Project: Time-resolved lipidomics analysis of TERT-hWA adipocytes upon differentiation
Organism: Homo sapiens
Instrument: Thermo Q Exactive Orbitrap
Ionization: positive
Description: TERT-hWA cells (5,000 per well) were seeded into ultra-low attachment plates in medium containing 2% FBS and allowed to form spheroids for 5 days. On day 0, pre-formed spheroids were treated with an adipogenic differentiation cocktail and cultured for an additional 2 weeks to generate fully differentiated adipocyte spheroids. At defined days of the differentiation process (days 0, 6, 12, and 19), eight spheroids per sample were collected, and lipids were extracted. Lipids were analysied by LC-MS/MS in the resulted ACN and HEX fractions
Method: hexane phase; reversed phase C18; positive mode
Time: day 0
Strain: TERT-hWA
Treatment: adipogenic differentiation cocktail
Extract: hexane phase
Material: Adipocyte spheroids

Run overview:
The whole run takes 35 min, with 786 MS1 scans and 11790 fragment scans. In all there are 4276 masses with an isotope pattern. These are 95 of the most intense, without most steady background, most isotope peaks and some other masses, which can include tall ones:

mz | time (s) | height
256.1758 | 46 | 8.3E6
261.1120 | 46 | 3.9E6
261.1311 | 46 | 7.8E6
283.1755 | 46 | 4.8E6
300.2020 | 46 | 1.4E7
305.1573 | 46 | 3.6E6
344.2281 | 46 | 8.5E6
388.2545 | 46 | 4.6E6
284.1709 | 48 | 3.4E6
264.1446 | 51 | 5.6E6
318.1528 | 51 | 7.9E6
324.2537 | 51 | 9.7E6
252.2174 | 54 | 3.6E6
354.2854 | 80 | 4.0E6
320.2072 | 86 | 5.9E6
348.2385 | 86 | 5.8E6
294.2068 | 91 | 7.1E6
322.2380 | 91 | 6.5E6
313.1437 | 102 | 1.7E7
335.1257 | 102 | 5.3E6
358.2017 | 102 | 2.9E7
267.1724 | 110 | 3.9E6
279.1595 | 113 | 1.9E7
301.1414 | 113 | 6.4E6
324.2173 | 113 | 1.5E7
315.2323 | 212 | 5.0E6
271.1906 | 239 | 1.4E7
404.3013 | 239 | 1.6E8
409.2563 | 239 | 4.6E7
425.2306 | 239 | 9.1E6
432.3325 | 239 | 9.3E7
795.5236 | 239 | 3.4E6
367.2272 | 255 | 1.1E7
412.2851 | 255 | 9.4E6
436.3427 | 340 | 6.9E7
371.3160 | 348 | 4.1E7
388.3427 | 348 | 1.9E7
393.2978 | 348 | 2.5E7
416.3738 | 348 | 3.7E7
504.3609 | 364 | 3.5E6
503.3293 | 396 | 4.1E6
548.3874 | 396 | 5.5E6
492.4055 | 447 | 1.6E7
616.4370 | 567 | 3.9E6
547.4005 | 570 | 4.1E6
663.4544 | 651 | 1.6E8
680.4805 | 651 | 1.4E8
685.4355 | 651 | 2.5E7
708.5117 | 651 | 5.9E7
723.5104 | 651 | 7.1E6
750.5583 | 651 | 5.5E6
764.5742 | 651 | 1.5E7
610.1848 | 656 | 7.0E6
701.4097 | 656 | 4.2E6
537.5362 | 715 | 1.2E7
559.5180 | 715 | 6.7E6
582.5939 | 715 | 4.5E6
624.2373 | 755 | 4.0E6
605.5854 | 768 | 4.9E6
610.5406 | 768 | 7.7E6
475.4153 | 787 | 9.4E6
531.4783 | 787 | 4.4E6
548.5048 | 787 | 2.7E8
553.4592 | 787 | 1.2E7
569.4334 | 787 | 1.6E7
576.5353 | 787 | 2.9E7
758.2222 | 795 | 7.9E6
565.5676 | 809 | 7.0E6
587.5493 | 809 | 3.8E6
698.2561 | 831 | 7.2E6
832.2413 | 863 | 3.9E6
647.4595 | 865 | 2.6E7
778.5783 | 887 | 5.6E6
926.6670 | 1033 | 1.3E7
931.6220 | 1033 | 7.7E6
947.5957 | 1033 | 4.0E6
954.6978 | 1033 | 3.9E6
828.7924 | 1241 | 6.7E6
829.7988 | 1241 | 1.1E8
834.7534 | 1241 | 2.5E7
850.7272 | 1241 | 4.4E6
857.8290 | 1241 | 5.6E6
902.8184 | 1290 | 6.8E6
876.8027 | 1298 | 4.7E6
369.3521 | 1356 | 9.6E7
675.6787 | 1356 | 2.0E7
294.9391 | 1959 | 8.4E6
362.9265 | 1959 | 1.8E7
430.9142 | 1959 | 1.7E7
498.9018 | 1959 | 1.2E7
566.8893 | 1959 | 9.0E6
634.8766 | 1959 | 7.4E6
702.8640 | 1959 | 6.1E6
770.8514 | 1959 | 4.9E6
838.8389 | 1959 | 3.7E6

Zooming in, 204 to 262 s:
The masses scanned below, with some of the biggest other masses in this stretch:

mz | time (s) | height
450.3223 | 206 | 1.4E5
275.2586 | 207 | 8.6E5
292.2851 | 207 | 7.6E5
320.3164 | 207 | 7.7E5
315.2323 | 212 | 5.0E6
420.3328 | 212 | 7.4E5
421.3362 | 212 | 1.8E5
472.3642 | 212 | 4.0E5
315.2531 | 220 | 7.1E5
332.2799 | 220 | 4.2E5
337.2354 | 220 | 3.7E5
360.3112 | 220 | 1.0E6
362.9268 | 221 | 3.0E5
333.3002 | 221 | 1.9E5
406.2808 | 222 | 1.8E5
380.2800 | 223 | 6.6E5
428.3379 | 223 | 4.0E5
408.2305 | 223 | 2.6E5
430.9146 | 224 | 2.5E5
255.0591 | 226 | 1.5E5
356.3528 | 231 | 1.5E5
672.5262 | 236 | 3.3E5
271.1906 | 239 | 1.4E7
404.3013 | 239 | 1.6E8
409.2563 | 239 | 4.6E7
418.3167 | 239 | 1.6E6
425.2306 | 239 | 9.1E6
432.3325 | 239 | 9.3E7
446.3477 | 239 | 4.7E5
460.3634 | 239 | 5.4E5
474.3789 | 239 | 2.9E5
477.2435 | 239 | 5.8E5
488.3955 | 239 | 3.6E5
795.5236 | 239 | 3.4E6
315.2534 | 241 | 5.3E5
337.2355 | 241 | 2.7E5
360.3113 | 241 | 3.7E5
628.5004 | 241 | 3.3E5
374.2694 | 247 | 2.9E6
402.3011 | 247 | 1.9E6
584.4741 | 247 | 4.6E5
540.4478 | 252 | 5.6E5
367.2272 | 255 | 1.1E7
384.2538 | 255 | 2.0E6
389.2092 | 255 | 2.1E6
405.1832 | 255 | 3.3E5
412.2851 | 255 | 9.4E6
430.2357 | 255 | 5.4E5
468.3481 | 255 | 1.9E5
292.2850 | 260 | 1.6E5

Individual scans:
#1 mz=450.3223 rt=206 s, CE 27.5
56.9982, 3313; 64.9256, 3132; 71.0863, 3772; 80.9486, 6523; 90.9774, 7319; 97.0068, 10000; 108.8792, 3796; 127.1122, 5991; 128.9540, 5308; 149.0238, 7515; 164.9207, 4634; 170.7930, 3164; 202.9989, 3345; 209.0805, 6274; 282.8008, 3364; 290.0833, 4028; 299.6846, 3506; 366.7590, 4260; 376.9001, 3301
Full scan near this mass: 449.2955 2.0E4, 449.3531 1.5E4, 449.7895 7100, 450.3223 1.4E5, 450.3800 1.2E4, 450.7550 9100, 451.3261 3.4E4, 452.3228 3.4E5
Tentative composition C26H44NO5+. A better scan would help confirm this. Some main peaks are unassigned, so the spectrum may be mixed.

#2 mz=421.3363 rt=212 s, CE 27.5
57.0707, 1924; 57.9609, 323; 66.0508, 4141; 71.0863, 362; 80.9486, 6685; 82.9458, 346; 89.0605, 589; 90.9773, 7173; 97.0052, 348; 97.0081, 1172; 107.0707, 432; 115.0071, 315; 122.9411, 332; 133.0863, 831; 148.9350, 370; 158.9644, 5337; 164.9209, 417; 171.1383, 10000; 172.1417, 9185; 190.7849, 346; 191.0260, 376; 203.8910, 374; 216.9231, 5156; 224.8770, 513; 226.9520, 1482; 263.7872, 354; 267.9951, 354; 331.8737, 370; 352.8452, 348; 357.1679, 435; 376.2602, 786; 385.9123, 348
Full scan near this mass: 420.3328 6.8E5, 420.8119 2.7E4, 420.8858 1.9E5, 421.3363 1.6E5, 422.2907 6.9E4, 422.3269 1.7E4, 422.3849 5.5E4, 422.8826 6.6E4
Composition C22H46NO6+; not identified further. What was isolated is the M+1 isotope of that ion. The spectrum may be mixed.

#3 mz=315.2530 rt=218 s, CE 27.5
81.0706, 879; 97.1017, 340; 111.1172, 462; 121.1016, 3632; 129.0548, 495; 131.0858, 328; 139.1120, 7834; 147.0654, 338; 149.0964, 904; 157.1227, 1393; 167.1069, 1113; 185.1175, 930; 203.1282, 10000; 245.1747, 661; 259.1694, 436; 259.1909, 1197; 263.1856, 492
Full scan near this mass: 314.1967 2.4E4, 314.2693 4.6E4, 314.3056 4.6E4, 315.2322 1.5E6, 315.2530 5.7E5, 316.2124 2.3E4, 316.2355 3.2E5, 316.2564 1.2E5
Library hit: Dibutyl sebacate; C18H34O4; [M+H]+; CCCCOC(=O)CCCCCCCCC(=O)OCCCC.
Peaks: 259.1909 C14H27O4+ (piece *OC(=O)CCCCCCCCC(=O)OCCCC) | 203.1282 C10H19O4+ loss of C8H16 | 185.1175 C10H17O3+ loss of C8H18O | 167.1069 C10H15O2+ | 157.1227 C9H17O2+ (piece *CCCCC(=O)OCCCC) | 149.0964 C10H13O+ | 139.1120 C9H15O+ loss of C9H20O3 | 131.0858 C10H11+ | 121.1016 C9H13+ | 111.1172 C8H15+ | 97.1017 C7H13+ | 81.0706 C6H9+

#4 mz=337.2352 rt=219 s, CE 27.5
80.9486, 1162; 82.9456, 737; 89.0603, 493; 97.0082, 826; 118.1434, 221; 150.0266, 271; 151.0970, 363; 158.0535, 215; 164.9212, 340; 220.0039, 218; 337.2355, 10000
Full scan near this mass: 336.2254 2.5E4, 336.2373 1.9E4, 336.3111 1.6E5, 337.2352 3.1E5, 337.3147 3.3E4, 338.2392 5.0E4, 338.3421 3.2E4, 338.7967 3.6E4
Elutes with scan 3, and the two masses fit one molecule, C18H34O4, as [M+H]+ there and [M+Na]+ here. So this ion is probably C18H34NaO4+.

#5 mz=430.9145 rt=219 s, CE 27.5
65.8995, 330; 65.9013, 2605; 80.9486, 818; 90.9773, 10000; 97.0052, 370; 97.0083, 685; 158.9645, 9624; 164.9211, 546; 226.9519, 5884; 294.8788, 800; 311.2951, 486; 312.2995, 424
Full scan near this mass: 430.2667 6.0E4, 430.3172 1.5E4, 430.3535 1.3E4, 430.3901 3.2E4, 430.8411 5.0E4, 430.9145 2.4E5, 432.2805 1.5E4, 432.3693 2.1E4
Likely salt cluster ion.

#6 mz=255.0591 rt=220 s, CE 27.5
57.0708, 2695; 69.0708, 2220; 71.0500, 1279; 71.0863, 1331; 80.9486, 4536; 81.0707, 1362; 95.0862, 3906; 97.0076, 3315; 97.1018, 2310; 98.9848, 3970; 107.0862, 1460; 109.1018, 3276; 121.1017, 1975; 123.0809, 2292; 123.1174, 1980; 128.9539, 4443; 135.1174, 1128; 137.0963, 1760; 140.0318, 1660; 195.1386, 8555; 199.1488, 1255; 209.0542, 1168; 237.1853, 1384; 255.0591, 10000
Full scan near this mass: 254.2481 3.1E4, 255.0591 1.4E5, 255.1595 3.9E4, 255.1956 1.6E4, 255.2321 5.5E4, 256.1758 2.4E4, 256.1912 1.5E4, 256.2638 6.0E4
Mass differences fit CH2O2 to 209.0542.

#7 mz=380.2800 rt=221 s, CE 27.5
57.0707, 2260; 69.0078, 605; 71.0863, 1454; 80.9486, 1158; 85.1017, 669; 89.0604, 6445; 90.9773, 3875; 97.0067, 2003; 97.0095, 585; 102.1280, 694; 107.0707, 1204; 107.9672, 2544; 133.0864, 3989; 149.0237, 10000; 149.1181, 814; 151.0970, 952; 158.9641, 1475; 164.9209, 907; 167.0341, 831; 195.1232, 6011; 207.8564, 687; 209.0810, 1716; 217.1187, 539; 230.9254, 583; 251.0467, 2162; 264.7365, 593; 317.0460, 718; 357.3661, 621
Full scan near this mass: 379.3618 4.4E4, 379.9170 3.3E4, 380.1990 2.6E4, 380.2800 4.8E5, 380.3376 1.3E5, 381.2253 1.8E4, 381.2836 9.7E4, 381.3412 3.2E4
C22H38NO4+; most likely C22H34O4 as [M+NH4]+. No structure assigned.
Peaks: 209.0810 C11H13O4+ loss of C11H25N | 167.0341 C8H7O4+ | 151.0970 C6H15O4+ | 149.1181 C7H17O3+ | 149.0237 C8H5O3+ | 107.0707 C4H11O3+ | 85.1017 C6H13+ | 71.0863 C5H11+ | 57.0707 C4H9+

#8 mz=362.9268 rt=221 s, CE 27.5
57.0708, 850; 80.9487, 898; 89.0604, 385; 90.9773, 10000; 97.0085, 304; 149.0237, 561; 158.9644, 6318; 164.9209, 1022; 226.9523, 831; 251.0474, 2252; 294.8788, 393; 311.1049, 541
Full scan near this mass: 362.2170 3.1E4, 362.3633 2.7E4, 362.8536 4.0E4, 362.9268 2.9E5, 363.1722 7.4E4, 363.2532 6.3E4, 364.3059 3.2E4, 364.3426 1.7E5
Likely salt cluster ion.

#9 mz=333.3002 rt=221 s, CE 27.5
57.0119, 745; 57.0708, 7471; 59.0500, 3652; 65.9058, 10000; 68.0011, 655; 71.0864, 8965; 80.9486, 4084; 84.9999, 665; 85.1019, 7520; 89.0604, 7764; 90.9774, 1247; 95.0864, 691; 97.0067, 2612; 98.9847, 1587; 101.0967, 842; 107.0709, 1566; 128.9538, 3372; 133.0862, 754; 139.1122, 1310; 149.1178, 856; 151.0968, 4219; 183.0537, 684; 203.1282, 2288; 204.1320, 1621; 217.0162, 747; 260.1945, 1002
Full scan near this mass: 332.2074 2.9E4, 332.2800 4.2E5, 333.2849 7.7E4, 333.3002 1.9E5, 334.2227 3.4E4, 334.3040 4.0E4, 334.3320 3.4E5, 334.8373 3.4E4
Tentative composition C19H41O4+.
Peaks: 151.0968 C6H15O4+ loss of C13H26 | 149.1178 C7H17O3+ loss of C12H24O | 139.1122 C9H15O+ | 107.0709 C4H11O3+ | 101.0967 C6H13O+ | 95.0864 C7H11+ | 85.1019 C6H13+ | 71.0864 C5H11+ | 59.0500 C3H7O+ | 57.0708 C4H9+

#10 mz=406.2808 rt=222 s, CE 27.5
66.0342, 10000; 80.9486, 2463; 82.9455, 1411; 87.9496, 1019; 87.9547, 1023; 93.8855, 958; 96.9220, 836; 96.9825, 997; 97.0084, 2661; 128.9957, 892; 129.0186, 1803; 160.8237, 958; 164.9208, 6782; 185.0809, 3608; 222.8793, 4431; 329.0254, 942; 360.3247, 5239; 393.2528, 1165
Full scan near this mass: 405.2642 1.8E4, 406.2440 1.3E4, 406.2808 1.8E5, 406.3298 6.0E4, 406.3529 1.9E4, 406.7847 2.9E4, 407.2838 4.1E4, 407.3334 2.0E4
Tentative composition C20H40NO7+. This spectrum alone may not be enough to confirm it. Some main peaks are unassigned, so the spectrum may be mixed.

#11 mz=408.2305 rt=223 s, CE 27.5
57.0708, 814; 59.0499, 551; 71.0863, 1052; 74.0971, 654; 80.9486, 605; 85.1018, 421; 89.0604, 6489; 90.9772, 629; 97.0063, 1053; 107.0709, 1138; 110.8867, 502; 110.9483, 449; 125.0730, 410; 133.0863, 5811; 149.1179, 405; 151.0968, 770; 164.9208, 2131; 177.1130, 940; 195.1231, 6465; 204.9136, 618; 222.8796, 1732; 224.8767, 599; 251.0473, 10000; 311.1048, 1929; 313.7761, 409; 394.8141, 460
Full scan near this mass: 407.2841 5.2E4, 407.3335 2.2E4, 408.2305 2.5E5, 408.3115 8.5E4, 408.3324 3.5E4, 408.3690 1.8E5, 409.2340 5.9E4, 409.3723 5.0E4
Small ions: 151.0968 C6H15O4+, 133.0863 C6H13O3+, 107.0709 C4H11O3+, 89.0604 C4H9O2+. Often a marker: 133.0863 (polyethylene glycol unit), 89.0604 (polyethylene glycol unit); isomers are possible. The spectrum may be mixed.

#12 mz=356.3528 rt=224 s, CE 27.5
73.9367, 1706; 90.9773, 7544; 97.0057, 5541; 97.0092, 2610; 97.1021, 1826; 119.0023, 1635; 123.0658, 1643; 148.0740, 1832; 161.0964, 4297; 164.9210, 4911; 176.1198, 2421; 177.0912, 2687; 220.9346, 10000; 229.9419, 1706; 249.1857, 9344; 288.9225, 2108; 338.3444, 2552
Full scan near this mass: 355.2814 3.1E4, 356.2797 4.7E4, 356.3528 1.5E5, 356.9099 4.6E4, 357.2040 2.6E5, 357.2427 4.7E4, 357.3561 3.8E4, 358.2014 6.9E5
Tentative composition C22H46NO2+. This spectrum alone may not be enough to confirm it. Some main peaks are unassigned, so the spectrum may be mixed.

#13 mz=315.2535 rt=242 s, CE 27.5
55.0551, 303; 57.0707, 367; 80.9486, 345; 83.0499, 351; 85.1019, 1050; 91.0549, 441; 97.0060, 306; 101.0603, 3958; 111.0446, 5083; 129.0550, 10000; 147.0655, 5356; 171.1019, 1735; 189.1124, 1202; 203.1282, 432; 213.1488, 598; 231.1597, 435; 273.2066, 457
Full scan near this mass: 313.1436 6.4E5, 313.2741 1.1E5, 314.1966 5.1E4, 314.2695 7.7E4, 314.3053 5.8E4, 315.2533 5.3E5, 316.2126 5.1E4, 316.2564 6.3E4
[M+H]+ of C18H34O4; probably Dibutyl sebacate, CCCCOC(=O)CCCCCCCCC(=O)OCCCC or a near isomer. Class: Fatty Acyls.
Peaks: 273.2066 C15H29O4+ loss of C3H6 | 231.1597 C12H23O4+ loss of C6H12 | 213.1488 C12H21O3+ loss of C6H14O | 203.1282 C10H19O4+ loss of C8H16 | 189.1124 C9H17O4+ loss of C9H18 | 171.1019 C9H15O3+ loss of C9H20O | 147.0655 C6H11O4+ loss of C12H24 | 129.0550 C6H9O3+ loss of C12H26O | 111.0446 C6H7O2+ | 101.0603 C5H9O2+ | 91.0549 C7H7+ | 85.1019 C6H13+

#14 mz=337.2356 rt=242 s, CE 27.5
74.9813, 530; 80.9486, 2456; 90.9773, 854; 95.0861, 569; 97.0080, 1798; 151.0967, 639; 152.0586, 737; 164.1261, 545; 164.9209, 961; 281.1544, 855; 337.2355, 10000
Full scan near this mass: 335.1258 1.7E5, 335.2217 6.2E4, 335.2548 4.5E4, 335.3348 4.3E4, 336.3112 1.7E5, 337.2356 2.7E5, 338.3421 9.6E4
Comes out with scan 13, and the two masses fit one molecule, C18H34O4, as [M+H]+ there and [M+Na]+ here. That would make the ion C18H34NaO4+.

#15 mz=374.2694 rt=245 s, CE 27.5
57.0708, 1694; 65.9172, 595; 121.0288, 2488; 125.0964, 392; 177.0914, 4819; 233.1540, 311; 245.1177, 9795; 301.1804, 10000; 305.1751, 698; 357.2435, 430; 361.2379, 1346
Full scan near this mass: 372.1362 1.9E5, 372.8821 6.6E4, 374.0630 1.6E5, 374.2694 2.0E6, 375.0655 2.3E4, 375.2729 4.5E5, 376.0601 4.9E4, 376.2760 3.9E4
Composition C23H36NO3+; not identified further.
Peaks: 357.2435 C23H33O3+ loss of NH3 | 301.1804 C19H25O3+ loss of C4H11N | 245.1177 C15H17O3+ loss of C8H19N | 177.0914 C11H13O2+ loss of C12H23NO | 121.0288 C7H5O2+ | 57.0708 C4H9+

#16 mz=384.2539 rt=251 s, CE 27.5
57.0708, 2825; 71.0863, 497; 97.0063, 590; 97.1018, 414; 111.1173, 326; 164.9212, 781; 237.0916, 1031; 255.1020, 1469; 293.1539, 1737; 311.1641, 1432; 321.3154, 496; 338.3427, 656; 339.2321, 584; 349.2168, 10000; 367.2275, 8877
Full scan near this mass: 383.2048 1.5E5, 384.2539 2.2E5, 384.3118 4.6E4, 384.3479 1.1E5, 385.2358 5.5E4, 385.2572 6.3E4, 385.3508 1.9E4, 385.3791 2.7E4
C24H34NO3+; most likely C24H30O3 as [M+NH4]+. No structure assigned.
Peaks: 367.2275 C24H31O3+ loss of NH3 | 349.2168 C24H29O2+ loss of H2O + NH3 | 339.2321 C23H31O2+ loss of CH3NO | 311.1641 C20H23O3+ loss of C4H11N | 255.1020 C16H15O3+ loss of C8H19N | 97.1018 C7H13+ | 71.0863 C5H11+ | 57.0708 C4H9+

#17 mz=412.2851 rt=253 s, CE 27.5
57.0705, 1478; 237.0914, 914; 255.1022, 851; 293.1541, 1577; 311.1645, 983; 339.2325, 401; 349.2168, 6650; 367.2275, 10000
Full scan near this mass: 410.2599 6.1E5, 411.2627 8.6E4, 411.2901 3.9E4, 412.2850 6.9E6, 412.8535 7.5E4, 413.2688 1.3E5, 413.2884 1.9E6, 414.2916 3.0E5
The ion is best explained as C26H38NO3+.
Peaks: 367.2275 C24H31O3+ loss of C2H7N | 349.2168 C24H29O2+ | 339.2325 C23H31O2+ loss of C3H7NO | 311.1645 C20H23O3+ loss of C6H15N | 255.1022 C16H15O3+ loss of C10H23N | 57.0705 C4H9+

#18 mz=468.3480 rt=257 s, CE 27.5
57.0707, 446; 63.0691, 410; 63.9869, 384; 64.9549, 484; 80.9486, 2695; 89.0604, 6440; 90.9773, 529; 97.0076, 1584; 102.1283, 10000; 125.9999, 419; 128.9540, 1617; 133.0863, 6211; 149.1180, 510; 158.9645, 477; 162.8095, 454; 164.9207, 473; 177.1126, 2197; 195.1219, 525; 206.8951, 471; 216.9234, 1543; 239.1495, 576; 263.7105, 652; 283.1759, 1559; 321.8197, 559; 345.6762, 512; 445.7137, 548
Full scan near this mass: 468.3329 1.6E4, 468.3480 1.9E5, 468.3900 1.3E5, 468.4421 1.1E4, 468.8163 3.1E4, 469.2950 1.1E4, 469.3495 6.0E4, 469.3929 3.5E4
Small ions: 149.1180 C7H17O3+, 133.0863 C6H13O3+, 102.1283 C6H16N+, 89.0604 C4H9O2+. Often a marker: 133.0863 (polyethylene glycol unit), 89.0604 (polyethylene glycol unit); isomers are possible. The spectrum may be mixed.

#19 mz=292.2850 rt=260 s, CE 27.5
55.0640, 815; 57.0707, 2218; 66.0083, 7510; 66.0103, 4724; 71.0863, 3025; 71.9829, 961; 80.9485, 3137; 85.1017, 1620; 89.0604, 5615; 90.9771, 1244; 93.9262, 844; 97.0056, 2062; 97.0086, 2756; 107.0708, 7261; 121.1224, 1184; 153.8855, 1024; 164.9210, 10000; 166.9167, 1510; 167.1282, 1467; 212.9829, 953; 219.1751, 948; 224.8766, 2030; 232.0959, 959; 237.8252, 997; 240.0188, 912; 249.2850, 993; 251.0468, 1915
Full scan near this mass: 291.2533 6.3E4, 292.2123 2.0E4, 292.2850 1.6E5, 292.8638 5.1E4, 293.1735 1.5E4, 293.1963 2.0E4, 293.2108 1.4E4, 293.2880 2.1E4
Composition C16H38NO3+; not identified further. A better scan would help confirm this. Some main peaks are unassigned, so the spectrum may be mixed.

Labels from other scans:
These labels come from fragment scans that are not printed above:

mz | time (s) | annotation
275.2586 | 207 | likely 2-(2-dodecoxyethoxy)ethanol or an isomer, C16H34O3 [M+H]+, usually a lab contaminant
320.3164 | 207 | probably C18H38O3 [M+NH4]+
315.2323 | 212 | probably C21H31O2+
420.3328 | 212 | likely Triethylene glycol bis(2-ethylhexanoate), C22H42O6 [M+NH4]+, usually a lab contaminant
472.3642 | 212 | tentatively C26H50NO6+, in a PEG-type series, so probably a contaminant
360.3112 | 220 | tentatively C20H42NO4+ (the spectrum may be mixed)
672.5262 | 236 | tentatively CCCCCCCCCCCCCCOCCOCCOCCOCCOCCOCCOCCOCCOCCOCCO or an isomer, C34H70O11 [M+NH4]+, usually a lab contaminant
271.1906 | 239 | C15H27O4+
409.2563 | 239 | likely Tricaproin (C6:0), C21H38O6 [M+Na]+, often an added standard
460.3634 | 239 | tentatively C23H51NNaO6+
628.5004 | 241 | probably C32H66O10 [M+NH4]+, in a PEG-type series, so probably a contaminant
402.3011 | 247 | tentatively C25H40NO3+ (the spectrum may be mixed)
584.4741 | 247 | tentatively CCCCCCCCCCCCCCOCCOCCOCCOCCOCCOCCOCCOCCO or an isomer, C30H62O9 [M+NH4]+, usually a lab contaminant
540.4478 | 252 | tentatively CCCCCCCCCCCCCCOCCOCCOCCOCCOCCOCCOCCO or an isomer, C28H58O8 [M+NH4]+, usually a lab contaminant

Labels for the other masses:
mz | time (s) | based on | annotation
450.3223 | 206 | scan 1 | tentatively C26H44NO5+ (the spectrum may be mixed)
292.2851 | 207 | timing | probably [M+NH4]+ of the molecule that gives 275.2586 (likely 2-(2-dodecoxyethoxy)ethanol or an isomer), usually a lab contaminant
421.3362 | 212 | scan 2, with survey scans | probably an isotope peak of 420.3328
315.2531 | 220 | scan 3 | putatively Dibutyl sebacate, C18H34O4 [M+H]+, usually a lab contaminant
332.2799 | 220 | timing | probably [M+NH4]+ of the molecule that gives 315.2531 (putatively Dibutyl sebacate), usually a lab contaminant
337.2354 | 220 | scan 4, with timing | probably [M+Na]+ of the molecule that gives 315.2531 (putatively Dibutyl sebacate), usually a lab contaminant
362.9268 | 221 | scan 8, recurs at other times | probably a salt cluster ion (perhaps background, or a peak's tail)
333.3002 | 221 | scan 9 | tentatively C19H41O4+
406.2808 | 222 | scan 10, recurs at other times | tentatively C20H40NO7+ (the spectrum may be mixed) (perhaps background, or a peak's tail)
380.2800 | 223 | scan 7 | probably C22H34O4 [M+NH4]+
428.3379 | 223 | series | probably a PEG-type polymer or detergent, one of a series with steps of C2H4O
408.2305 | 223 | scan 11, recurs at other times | unassigned (perhaps background, or a peak's tail)
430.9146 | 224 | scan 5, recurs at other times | probably a salt cluster ion (perhaps background, or a peak's tail)
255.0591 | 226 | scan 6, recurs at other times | unassigned (perhaps background, or a peak's tail)
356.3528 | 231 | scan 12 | tentatively C22H46NO2+ (the spectrum may be mixed)
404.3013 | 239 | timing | probably [M+NH4]+ of the molecule that gives 409.2563 (likely Tricaproin (C6:0)), often an added standard
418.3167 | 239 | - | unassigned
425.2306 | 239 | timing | probably [M+K]+ of the molecule that gives 409.2563 (likely Tricaproin (C6:0)), often an added standard
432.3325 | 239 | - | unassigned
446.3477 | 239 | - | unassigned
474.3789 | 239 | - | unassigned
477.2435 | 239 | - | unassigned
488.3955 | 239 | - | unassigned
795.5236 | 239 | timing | probably [2M+Na]+ of the molecule that gives 409.2563 (likely Tricaproin (C6:0)), often an added standard
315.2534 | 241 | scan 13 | likely Dibutyl sebacate or an isomer, C18H34O4 [M+H]+, usually a lab contaminant
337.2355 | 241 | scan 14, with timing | probably [M+Na]+ of the molecule that gives 315.2534 (likely Dibutyl sebacate or an isomer), usually a lab contaminant
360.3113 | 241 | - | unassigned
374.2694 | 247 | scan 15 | C23H36NO3+
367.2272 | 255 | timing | probably [M+H]+ of the molecule that gives 384.2538 (C24H30O3)
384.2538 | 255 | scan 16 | probably C24H30O3 [M+NH4]+
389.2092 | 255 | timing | probably [M+Na]+ of the molecule that gives 384.2538 (C24H30O3)
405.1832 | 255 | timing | probably [M+K]+ of the molecule that gives 384.2538 (C24H30O3)
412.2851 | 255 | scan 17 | C26H38NO3+
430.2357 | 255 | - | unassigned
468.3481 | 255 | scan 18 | unassigned
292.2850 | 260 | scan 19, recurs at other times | probably C16H38NO3+ (the spectrum may be mixed) (perhaps background, or a peak's tail)

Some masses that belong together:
- At 207 s, 2 masses probably come from one molecule, likely 2-(2-dodecoxyethoxy)ethanol or an isomer (C16H34O3), usually a lab contaminant: 275.2586 [M+H]+ and 292.2851 [M+NH4]+.
- At 220 s, 3 masses probably come from one molecule, putatively Dibutyl sebacate (C18H34O4), usually a lab contaminant: 315.2531 [M+H]+, 337.2354 [M+Na]+ and 332.2799 [M+NH4]+.
- At 239 s, 4 masses probably come from one molecule, likely Tricaproin (C6:0) (C21H38O6), often an added standard: 409.2563 [M+Na]+, 404.3013 [M+NH4]+, 425.2306 [M+K]+ and 795.5236 [2M+Na]+.
- At 241 s, 2 masses probably come from one molecule, likely Dibutyl sebacate or an isomer (C18H34O4), usually a lab contaminant: 315.2534 [M+H]+ and 337.2355 [M+Na]+.
- At 255 s, 4 masses probably come from one molecule, C24H30O3: 384.2538 [M+NH4]+, 367.2272 [M+H]+, 389.2092 [M+Na]+ and 405.1832 [M+K]+.